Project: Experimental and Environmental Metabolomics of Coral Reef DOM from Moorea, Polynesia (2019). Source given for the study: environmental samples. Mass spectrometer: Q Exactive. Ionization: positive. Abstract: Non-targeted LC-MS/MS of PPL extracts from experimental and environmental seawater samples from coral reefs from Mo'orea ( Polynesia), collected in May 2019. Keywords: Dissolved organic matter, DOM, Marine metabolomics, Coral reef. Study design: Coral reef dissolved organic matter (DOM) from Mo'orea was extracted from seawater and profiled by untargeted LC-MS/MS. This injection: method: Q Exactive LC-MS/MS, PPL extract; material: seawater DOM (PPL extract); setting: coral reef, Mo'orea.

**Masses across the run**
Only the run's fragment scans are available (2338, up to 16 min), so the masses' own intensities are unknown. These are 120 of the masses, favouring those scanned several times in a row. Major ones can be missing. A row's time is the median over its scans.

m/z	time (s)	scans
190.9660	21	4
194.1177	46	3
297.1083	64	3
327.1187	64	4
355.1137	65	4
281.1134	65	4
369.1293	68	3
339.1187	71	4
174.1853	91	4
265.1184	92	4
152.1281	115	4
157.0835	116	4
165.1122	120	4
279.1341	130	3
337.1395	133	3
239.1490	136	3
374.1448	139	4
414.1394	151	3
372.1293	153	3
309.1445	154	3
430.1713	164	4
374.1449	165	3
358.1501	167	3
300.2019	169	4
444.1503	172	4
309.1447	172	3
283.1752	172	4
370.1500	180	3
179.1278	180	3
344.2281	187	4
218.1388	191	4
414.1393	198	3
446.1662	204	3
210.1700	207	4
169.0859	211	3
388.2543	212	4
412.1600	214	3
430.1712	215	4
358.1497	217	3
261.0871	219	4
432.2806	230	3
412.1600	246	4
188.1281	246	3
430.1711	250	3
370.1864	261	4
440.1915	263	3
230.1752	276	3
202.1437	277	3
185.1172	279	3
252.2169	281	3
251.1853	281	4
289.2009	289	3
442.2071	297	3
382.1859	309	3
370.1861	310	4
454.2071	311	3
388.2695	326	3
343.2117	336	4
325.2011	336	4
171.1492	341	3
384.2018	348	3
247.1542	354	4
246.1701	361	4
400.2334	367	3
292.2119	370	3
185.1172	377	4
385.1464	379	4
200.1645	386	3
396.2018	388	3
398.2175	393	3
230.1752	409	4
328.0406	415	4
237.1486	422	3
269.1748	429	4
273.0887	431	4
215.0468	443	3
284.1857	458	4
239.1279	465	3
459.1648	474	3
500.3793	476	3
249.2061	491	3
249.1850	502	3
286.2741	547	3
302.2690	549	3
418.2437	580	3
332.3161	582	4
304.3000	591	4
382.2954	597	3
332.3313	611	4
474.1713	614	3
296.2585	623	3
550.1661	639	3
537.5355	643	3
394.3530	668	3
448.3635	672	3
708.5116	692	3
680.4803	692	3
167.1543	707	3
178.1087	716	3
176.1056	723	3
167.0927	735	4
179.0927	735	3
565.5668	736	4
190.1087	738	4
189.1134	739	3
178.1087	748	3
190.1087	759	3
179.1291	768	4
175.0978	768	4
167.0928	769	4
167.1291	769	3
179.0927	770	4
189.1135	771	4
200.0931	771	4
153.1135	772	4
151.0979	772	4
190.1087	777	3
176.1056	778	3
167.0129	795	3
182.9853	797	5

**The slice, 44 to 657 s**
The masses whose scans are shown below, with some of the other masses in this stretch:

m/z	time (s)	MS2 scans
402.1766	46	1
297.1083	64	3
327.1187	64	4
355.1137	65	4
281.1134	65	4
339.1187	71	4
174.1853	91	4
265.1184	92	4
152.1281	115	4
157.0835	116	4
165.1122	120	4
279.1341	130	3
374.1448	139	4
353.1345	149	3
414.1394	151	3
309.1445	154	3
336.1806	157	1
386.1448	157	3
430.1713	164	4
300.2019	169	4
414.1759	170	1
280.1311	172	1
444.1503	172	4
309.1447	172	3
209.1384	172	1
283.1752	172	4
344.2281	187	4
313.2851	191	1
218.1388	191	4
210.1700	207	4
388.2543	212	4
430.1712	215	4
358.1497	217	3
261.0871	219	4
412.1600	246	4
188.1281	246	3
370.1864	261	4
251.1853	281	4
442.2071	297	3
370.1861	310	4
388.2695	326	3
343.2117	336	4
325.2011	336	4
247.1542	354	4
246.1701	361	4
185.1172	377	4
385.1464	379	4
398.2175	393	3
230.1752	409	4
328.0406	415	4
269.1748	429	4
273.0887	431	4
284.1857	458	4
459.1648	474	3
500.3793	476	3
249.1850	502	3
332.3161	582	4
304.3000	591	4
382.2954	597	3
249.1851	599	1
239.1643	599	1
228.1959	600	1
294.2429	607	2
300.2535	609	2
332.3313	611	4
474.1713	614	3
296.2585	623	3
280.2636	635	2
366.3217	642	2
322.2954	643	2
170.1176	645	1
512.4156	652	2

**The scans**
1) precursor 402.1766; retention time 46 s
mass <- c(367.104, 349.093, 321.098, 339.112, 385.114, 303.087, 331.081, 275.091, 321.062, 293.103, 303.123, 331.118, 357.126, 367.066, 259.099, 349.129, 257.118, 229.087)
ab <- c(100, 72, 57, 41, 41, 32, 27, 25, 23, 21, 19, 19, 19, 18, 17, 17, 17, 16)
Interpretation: No annotation.

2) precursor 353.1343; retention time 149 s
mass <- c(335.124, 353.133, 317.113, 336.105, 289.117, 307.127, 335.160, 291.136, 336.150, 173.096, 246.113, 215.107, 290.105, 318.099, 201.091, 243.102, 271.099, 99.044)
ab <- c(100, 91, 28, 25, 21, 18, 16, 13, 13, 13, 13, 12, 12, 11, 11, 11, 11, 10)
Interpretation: Ion formula probably C16H21N2O7+. (p = 0.79).
Peak formulas, by exact mass: 99.044 C5H7O2+ | 173.096 C12H13O+ | 201.091 C13H13O2+ | 215.107 C14H15O2+ | 243.102 C15H15O3+ | 246.113 C14H16NO3+ | 289.117 C12H19NO7+• | 317.113 C16H17N2O5+ (loss of 2 H2O) | 335.124 C16H19N2O6+ (loss of H2O) | 353.133 C16H21N2O7+ precursor

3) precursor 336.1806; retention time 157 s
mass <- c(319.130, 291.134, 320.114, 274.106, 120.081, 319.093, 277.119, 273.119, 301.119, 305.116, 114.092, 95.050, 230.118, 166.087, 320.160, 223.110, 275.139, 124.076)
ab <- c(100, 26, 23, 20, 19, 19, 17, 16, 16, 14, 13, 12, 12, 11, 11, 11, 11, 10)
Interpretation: Ion formula probably C18H26NO5+. This spectrum alone may not be enough to confirm it. Much of the strong signal is not assigned to this ion.

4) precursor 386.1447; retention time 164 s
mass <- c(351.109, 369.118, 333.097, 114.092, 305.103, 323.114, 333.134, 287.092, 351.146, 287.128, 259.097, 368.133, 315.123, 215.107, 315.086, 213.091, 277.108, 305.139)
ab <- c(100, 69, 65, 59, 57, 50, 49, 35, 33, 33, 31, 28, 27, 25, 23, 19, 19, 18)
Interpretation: The ion is C17H24NO9+. (p = 1.00).
Peak formulas, by exact mass: 213.091 C14H13O2+ | 215.107 C14H15O2+ | 259.097 C15H15O4+ | 277.108 C15H17O5+ | 287.092 C16H15O5+ | 305.103 C16H17O6+ | 315.086 C17H15O6+ | 333.097 C17H17O7+ (loss of 2 H2O + NH3) | 369.118 C17H21O9+ (loss of NH3)

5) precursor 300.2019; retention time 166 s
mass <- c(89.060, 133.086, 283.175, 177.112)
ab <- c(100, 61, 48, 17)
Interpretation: [M+NH4]+ of C12H26O7: Hexaethylene glycol, OCCOCCOCCOCCOCCOCCO. (p = 0.95).
Ranked candidates for C12H26O7 [M+NH4]+: 0.95 Hexaethylene glycol, OCCOCCOCCOCCOCCOCCO | 0.05 none of these
Peak formulas, by exact mass: 89.060 C4H9O2+ (piece *CCOCCO) | 133.086 C6H13O3+ (piece *CCOCCOCCO) | 283.175 C12H27O7+ (loss of NH3)

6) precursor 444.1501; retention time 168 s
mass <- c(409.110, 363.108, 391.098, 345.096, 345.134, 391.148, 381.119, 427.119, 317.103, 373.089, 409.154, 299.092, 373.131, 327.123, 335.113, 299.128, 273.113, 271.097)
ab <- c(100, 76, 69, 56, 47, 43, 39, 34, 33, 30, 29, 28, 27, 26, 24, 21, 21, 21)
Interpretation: The ion is C19H26NO11+. (p = 1.00).
Peak formulas, by exact mass: 271.097 C16H15O4+ | 273.113 C16H17O4+ | 299.092 C17H15O5+ | 299.128 C18H19O4+ | 317.103 C17H17O6+ | 335.113 C17H19O7+ | 345.096 C18H17O7+ | 363.108 C18H19O8+ | 381.119 C18H21O9+ (loss of CH5NO2) | 391.148 C16H25NO10+•

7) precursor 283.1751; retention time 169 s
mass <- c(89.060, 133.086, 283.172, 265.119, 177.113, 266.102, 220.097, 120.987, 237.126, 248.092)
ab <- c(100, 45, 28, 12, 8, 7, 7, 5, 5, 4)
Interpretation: Comes out with scan 5, and together they fit one molecule, C12H26O7, as [M+NH4]+ there and [M+H]+ here. [M+H]+ of C12H26O7, probably Hexaethylene glycol, OCCOCCOCCOCCOCCOCCO. (p = 0.80).
Ranked candidates for C12H26O7 [M+H]+: 0.80 Hexaethylene glycol, OCCOCCOCCOCCOCCOCCO | 0.20 none of these
Peak formulas, by exact mass: 89.060 C4H9O2+ (piece *CCOCCO) | 133.086 C6H13O3+ (piece *CCOCCOCCO) | 177.113 C8H17O4+ (piece *CCOCCOCCOCCO) | 283.172 C12H27O7+ precursor

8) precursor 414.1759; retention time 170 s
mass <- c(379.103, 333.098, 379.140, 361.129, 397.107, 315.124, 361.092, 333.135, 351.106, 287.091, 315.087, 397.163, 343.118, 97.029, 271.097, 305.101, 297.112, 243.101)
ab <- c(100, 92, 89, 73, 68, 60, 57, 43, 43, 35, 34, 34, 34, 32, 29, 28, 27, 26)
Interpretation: Likely formula C19H24O9 ([M+NH4]+, ion C19H28NO9+). (p = 0.94).
Peak formulas, by exact mass: 97.029 C5H5O2+ | 271.097 C16H15O4+ | 287.091 C16H15O5+ | 297.112 C18H17O4+ | 305.101 C16H17O6+ | 315.087 C17H15O6+ | 315.124 C18H19O5+ | 333.098 C17H17O7+ | 343.118 C19H19O6+ | 361.129 C19H21O7+ (loss of 2 H2O + NH3) | 379.140 C19H23O8+ (loss of H2O + NH3)

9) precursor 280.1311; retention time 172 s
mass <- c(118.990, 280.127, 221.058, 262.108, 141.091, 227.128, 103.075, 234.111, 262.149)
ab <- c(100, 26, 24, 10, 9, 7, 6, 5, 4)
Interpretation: Ion formula probably C13H23KNO3+. This ion alone may not settle the call. (p = 0.86).
Peak formulas, by exact mass: 103.075 C5H11O2+ | 118.990 C5H4KO+ | 141.091 C8H13O2+ | 221.058 C10H14KO3+ (loss of C3H9N)

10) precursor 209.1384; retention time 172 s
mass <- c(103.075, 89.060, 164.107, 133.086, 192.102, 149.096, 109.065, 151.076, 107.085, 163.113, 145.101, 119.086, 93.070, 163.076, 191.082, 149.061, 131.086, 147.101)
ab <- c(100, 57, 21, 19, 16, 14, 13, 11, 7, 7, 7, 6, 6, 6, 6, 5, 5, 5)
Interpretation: [M+H]+ of C9H20O5; a weak lead is COCCOCCOCCOCCO or something close to it. This scan alone may not settle the call. (p = 0.50).
Ranked candidates for C9H20O5 [M+H]+: 0.38 COCCOCCOCCOCCO | 0.62 none of these
Peak formulas, by exact mass: 89.060 C4H9O2+ | 93.070 C7H9+ | 103.075 C5H11O2+ | 107.085 C8H11+ | 109.065 C7H9O+ | 119.086 C9H11+ | 133.086 C6H13O3+ (loss of C3H8O2) | 147.101 C7H15O3+ (loss of C2H6O2)

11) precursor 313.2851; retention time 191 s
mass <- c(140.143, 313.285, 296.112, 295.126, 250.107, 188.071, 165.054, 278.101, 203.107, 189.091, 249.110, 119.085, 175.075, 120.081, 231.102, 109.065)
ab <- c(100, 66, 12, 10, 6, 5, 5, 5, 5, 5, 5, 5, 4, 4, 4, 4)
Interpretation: Ion formula probably C18H37N2O2+. (p = 0.54).
Peak formulas, by exact mass: 109.065 C7H9O+ | 119.085 C9H11+ | 120.081 C8H10N+ | 140.143 C9H18N+ | 313.285 C18H37N2O2+ precursor

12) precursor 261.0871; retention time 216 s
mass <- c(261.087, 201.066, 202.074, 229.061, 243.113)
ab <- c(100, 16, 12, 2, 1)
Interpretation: Ion formula probably C13H13N2O4+. (p = 0.61).
Peak formulas, by exact mass: 201.066 C11H9N2O2+ (loss of C2H4O2) | 202.074 C11H10N2O2+• | 229.061 C12H9N2O3+ (loss of CH4O) | 261.087 C13H13N2O4+ precursor

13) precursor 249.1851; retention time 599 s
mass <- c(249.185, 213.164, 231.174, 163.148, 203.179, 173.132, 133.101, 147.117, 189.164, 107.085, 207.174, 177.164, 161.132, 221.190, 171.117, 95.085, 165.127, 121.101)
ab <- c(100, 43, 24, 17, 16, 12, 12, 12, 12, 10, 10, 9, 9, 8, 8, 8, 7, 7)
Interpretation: Likely formula C16H24O2 ([M+H]+, ion C16H25O2+). (p = 0.77).
Peak formulas, by exact mass: 95.085 C7H11+ | 107.085 C8H11+ | 121.101 C9H13+ | 133.101 C10H13+ | 147.117 C11H15+ | 161.132 C12H17+ (loss of C4H8O2) | 163.148 C12H19+ (loss of C4H6O2) | 165.127 C11H17O+ (loss of C5H8O) | 171.117 C13H15+ | 173.132 C13H17+ (loss of C3H8O2) | 177.164 C13H21+ (loss of C3H4O2) | 189.164 C14H21+ (loss of C2H4O2) | 203.179 C15H23+ (loss of CH2O2) | 207.174 C14H23O+ (loss of C2H2O) | 213.164 C16H21+ (loss of 2 H2O) | 221.190 C15H25O+ (loss of CO) | 231.174 C16H23O+ (loss of H2O) | 249.185 C16H25O2+ precursor

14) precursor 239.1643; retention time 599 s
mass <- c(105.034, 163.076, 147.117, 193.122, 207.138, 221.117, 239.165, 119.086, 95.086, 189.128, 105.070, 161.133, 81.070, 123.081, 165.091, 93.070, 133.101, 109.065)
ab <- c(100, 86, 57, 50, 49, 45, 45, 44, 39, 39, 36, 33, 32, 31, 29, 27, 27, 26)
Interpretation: The ion is C14H23O3+. (p = 1.00).
Peak formulas, by exact mass: 81.070 C6H9+ | 93.070 C7H9+ | 95.086 C7H11+ | 105.034 C7H5O+ | 105.070 C8H9+ | 109.065 C7H9O+ | 119.086 C9H11+ | 123.081 C8H11O+ | 133.101 C10H13+ | 147.117 C11H15+ (loss of C3H8O3) | 161.133 C12H17+ (loss of C2H6O3) | 165.091 C10H13O2+ (loss of C4H10O) | 189.128 C13H17O+ | 193.122 C12H17O2+ (loss of C2H6O) | 207.138 C13H19O2+ (loss of CH4O) | 239.165 C14H23O3+ precursor

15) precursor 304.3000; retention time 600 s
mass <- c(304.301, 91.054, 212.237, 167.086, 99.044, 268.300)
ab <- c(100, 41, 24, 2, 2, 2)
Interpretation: Benzododecinium, CCCCCCCCCCCC[N+](C)(C)Cc1ccccc1 or a close isomer (C21H38N, [M]+). (p = 0.95).
Peak formulas, by exact mass: 91.054 C7H7+ | 212.237 C14H30N+ (loss of C7H8) | 304.301 C21H38N+ precursor

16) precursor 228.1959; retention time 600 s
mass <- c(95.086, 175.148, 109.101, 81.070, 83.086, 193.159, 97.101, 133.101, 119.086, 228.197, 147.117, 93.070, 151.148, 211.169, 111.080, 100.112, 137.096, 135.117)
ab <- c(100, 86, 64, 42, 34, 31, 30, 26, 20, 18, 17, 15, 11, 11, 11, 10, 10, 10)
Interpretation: The ion is C13H26NO2+. (p = 1.00).
Peak formulas, by exact mass: 81.070 C6H9+ | 83.086 C6H11+ | 93.070 C7H9+ | 95.086 C7H11+ | 97.101 C7H13+ | 100.112 C6H14N+ | 109.101 C8H13+ | 111.080 C7H11O+ | 119.086 C9H11+ | 133.101 C10H13+ | 135.117 C10H15+ | 147.117 C11H15+ | 151.148 C11H19+ (loss of C2H7NO2) | 175.148 C13H19+ (loss of 2 H2O + NH3) | 193.159 C13H21O+ (loss of H2O + NH3) | 211.169 C13H23O2+ (loss of NH3) | 228.197 C13H26NO2+ precursor

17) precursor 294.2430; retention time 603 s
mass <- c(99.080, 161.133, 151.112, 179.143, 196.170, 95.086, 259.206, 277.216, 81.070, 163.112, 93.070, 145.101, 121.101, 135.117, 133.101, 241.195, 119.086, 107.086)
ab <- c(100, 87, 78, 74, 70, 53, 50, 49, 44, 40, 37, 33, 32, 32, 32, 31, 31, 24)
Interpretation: The ion is C18H32NO2+. (p = 0.99).
Peak formulas, by exact mass: 81.070 C6H9+ | 93.070 C7H9+ | 95.086 C7H11+ | 99.080 C6H11O+ | 107.086 C8H11+ | 119.086 C9H11+ | 121.101 C9H13+ | 133.101 C10H13+ | 135.117 C10H15+ | 145.101 C11H13+ | 151.112 C10H15O+ | 161.133 C12H17+ | 163.112 C11H15O+ | 179.143 C12H19O+ | 196.170 C12H22NO+ (loss of C6H10O) | 241.195 C18H25+ (loss of 2 H2O + NH3) | 259.206 C18H27O+ (loss of H2O + NH3) | 277.216 C18H29O2+ (loss of NH3)

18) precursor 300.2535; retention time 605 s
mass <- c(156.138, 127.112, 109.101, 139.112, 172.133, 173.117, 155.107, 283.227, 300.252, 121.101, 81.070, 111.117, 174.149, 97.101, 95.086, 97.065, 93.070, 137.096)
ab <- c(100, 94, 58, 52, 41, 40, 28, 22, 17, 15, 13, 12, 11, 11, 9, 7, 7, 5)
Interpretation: The ion is C17H34NO3+. (p = 0.99).
Peak formulas, by exact mass: 81.070 C6H9+ | 93.070 C7H9+ | 95.086 C7H11+ | 97.065 C6H9O+ | 97.101 C7H13+ | 109.101 C8H13+ | 111.117 C8H15+ | 121.101 C9H13+ | 127.112 C8H15O+ | 137.096 C9H13O+ | 139.112 C9H15O+ | 155.107 C9H15O2+ | 156.138 C9H18NO+ | 172.133 C9H18NO2+ | 173.117 C9H17O3+ | 174.149 C9H20NO2+ | 283.227 C17H31O3+ (loss of NH3) | 300.252 C17H34NO3+ precursor

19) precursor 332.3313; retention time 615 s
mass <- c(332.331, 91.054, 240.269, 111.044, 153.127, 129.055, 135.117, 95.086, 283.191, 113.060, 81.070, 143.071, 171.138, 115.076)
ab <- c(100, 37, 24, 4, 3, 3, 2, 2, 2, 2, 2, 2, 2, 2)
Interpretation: Benzyl-dimethyl-tetradecylammonium, CCCCCCCCCCCCCC[N+](C)(C)Cc1ccccc1 or a close isomer (C23H42N, [M]+). (p = 0.91). Likely class: Benzene and substituted derivatives.
Peak formulas, by exact mass: 81.070 C6H9+ | 91.054 C7H7+ | 95.086 C7H11+ | 135.117 C10H15+ | 240.269 C16H34N+ (loss of C7H8) | 332.331 C23H42N+ precursor

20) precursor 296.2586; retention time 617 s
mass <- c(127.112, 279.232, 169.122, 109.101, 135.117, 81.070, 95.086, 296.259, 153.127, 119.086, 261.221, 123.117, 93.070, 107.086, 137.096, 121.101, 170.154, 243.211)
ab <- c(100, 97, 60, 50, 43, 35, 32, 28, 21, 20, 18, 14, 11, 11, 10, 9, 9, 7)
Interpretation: The ion is C18H34NO2+. (p = 0.98).
Peak formulas, by exact mass: 81.070 C6H9+ | 93.070 C7H9+ | 95.086 C7H11+ | 107.086 C8H11+ | 109.101 C8H13+ | 119.086 C9H11+ | 121.101 C9H13+ | 123.117 C9H15+ | 127.112 C8H15O+ | 135.117 C10H15+ | 137.096 C9H13O+ | 153.127 C10H17O+ | 169.122 C10H17O2+ | 170.154 C10H20NO+ | 243.211 C18H27+ (loss of 2 H2O + NH3) | 261.221 C18H29O+ (loss of H2O + NH3) | 279.232 C18H31O2+ (loss of NH3) | 296.259 C18H34NO2+ precursor

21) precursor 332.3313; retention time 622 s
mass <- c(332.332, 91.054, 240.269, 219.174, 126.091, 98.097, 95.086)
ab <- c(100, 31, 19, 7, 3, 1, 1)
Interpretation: Benzyl-dimethyl-tetradecylammonium, CCCCCCCCCCCCCC[N+](C)(C)Cc1ccccc1 or a close isomer (C23H42N, [M]+). (p = 0.93). Likely class: Benzene and substituted derivatives.
Peak formulas, by exact mass: 91.054 C7H7+ | 95.086 C7H11+ | 98.097 C6H12N+ | 240.269 C16H34N+ (loss of C7H8) | 332.332 C23H42N+ precursor

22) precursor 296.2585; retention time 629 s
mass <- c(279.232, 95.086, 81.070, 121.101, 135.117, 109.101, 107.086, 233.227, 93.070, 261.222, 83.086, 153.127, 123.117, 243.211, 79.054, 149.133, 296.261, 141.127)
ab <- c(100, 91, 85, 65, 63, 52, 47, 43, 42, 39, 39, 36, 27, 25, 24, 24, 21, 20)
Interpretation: The ion is C18H34NO2+. (p = 1.00).
Peak formulas, by exact mass: 79.054 C6H7+ | 81.070 C6H9+ | 83.086 C6H11+ | 93.070 C7H9+ | 95.086 C7H11+ | 107.086 C8H11+ | 109.101 C8H13+ | 121.101 C9H13+ | 123.117 C9H15+ | 135.117 C10H15+ | 141.127 C9H17O+ | 149.133 C11H17+ | 153.127 C10H17O+ | 233.227 C17H29+ (loss of CH5NO2) | 243.211 C18H27+ (loss of 2 H2O + NH3) | 261.222 C18H29O+ (loss of H2O + NH3) | 279.232 C18H31O2+ (loss of NH3) | 296.261 C18H34NO2+ precursor

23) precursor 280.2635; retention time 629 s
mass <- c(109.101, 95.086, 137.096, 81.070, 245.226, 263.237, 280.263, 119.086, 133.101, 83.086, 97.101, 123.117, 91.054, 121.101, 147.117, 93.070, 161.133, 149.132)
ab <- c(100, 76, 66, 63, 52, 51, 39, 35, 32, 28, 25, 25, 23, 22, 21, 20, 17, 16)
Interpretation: The ion is C18H34NO+. (p = 1.00).
Peak formulas, by exact mass: 81.070 C6H9+ | 83.086 C6H11+ | 91.054 C7H7+ | 93.070 C7H9+ | 95.086 C7H11+ | 97.101 C7H13+ | 109.101 C8H13+ | 119.086 C9H11+ | 121.101 C9H13+ | 123.117 C9H15+ | 133.101 C10H13+ | 137.096 C9H13O+ | 147.117 C11H15+ | 149.132 C11H17+ | 245.226 C18H29+ (loss of H2O + NH3) | 263.237 C18H31O+ (loss of NH3) | 280.263 C18H34NO+ precursor

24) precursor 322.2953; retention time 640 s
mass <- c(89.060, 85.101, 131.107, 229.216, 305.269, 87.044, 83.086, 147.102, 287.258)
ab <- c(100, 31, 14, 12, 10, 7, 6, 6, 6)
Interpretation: Likely formula C17H36O4 ([M+NH4]+, ion C17H40NO4+). (p = 0.99).
Ranked candidates for C17H36O4 [M+NH4]+: 0.16 CCCCCCCCCCOCCOCCOCC(C)O (in silico) | 0.84 none of these
Peak formulas, by exact mass: 83.086 C6H11+ | 85.101 C6H13+ | 87.044 C4H7O2+ | 131.107 C7H15O2+ | 147.102 C7H15O3+ | 229.216 C14H29O2+ | 287.258 C17H35O3+ (loss of H2O + NH3) | 305.269 C17H37O4+ (loss of NH3)

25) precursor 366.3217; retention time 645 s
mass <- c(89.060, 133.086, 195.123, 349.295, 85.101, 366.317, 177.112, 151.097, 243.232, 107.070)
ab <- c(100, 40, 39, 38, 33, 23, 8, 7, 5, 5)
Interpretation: Likely formula C19H40O5 ([M+NH4]+, ion C19H44NO5+). (p = 0.98).
Ranked candidates for C19H40O5 [M+NH4]+: 0.49 2-[2-[2-(2-undecoxyethoxy)ethoxy]ethoxy]ethanol, CCCCCCCCCCCOCCOCCOCCOCCO | 0.51 none of these
Peak formulas, by exact mass: 85.101 C6H13+ | 107.070 C4H11O3+ | 151.097 C6H15O4+ | 195.123 C8H19O5+ | 349.295 C19H41O5+ (loss of NH3)

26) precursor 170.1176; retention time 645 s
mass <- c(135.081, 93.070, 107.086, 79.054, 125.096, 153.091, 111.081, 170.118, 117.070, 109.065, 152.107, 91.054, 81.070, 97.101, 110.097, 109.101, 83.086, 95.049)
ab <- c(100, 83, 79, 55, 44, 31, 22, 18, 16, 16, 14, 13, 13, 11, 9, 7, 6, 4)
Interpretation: The ion is C9H16NO2+. (p = 1.00).
Peak formulas, by exact mass: 79.054 C6H7+ (loss of C3H9NO2) | 81.070 C6H9+ (loss of C3H7NO2) | 83.086 C6H11+ (loss of C3H5NO2) | 91.054 C7H7+ | 93.070 C7H9+ (loss of C2H7NO2) | 95.049 C6H7O+ (loss of C3H9NO) | 97.101 C7H13+ (loss of C2H3NO2) | 107.086 C8H11+ (loss of CH5NO2) | 109.065 C7H9O+ (loss of C2H7NO) | 109.101 C8H13+ (loss of CH3NO2) | 110.097 C7H12N+ (loss of C2H4O2) | 111.081 C7H11O+ (loss of C2H5NO) | 117.070 C9H9+ (loss of 2 H2O + NH3) | 125.096 C8H13O+ (loss of CH3NO) | 135.081 C9H11O+ (loss of H2O + NH3) | 152.107 C9H14NO+ (loss of H2O) | 153.091 C9H13O2+ (loss of NH3) | 170.118 C9H16NO2+ precursor

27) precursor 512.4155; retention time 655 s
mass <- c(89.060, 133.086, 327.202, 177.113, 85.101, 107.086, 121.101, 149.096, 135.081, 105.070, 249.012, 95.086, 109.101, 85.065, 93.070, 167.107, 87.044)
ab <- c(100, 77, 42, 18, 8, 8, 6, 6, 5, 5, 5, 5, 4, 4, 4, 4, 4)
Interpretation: Likely formula C26H54O8 ([M+NH4]+, ion C26H58NO8+). (p = 0.92).
Peak formulas, by exact mass: 85.065 C5H9O+ | 85.101 C6H13+ | 87.044 C4H7O2+ | 89.060 C4H9O2+ | 93.070 C7H9+ | 95.086 C7H11+ | 105.070 C8H9+ | 107.086 C8H11+ | 109.101 C8H13+ | 121.101 C9H13+ | 133.086 C6H13O3+ | 135.081 C9H11O+ | 149.096 C10H13O+ | 167.107 C10H15O2+ | 177.113 C8H17O4+ | 327.202 C14H31O8+

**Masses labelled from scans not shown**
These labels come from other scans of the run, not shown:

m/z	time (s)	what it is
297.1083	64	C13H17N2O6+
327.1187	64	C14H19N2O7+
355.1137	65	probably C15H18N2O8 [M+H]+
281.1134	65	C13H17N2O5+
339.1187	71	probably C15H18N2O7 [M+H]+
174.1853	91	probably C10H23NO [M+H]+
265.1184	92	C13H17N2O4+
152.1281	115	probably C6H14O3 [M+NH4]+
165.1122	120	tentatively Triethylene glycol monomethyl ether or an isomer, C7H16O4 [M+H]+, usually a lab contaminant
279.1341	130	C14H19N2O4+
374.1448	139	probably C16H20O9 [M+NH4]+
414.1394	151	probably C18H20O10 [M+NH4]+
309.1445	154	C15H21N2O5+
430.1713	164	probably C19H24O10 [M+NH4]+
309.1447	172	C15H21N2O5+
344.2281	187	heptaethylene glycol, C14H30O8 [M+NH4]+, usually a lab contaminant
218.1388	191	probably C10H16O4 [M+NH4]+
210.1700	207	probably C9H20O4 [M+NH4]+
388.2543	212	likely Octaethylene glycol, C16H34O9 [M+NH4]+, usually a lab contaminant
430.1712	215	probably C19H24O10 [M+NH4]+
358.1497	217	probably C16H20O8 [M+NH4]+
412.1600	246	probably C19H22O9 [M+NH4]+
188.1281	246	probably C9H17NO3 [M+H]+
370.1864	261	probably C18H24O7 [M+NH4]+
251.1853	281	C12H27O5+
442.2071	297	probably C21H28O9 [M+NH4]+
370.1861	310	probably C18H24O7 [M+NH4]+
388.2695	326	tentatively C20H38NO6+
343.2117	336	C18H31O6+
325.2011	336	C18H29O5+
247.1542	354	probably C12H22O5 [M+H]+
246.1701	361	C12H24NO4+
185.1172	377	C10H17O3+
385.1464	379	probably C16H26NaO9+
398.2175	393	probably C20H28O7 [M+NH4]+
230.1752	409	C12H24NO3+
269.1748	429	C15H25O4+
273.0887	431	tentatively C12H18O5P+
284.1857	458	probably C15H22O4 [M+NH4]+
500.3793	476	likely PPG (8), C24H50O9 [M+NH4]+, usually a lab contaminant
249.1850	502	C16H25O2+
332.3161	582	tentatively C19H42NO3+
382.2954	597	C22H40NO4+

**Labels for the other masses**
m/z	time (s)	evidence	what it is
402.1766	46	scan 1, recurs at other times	no label (perhaps background, or a peak's tail)
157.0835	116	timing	probably [M+Na]+ of the molecule that gives 152.1281 (C6H14O3)
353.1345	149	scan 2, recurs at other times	tentatively C16H21N2O7+ (perhaps background, or a peak's tail)
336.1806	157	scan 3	tentatively C18H26NO5+ (the spectrum may be mixed)
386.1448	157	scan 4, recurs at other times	C17H24NO9+ (perhaps background, or a peak's tail)
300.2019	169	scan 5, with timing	probably [M+NH4]+ of the molecule that gives 283.1752 (likely Hexaethylene glycol), usually a lab contaminant
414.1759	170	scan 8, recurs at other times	probably C19H24O9 [M+NH4]+ (perhaps background, or a peak's tail)
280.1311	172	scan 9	tentatively C13H23KNO3+
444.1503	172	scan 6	C19H26NO11+
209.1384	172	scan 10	tentatively COCCOCCOCCOCCO or an isomer, C9H20O5 [M+H]+, usually a lab contaminant
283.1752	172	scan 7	likely Hexaethylene glycol, C12H26O7 [M+H]+, usually a lab contaminant
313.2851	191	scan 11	tentatively C18H37N2O2+
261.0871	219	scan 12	tentatively C13H13N2O4+
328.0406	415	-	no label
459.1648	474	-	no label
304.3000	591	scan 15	Benzododecinium or an isomer, C21H38N [M]+, usually a lab contaminant
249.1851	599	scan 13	probably C16H24O2 [M+H]+
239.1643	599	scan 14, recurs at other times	C14H23O3+ (perhaps background, or a peak's tail)
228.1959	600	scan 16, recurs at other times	C13H26NO2+ (perhaps background, or a peak's tail)
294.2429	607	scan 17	C18H32NO2+
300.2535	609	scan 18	C17H34NO3+
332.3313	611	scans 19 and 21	Benzyl-dimethyl-tetradecylammonium or an isomer, C23H42N [M]+, usually a lab contaminant
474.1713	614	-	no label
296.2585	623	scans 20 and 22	C18H34NO2+
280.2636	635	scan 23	C18H34NO+
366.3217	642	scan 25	probably C19H40O5 [M+NH4]+, in a PEG-type series, so probably a contaminant
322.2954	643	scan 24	probably C17H36O4 [M+NH4]+, in a PEG-type series, so probably a contaminant
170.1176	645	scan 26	C9H16NO2+
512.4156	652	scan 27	probably C26H54O8 [M+NH4]+, in a PEG-type series, so probably a contaminant

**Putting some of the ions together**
- At 115 s, 2 masses probably come from one molecule, C6H14O3: 152.1281 [M+NH4]+ and 157.0835 [M+Na]+.
- At 172 s, 2 masses probably come from one molecule, likely Hexaethylene glycol (C12H26O7), usually a lab contaminant: 283.1752 [M+H]+ and 300.2019 [M+NH4]+.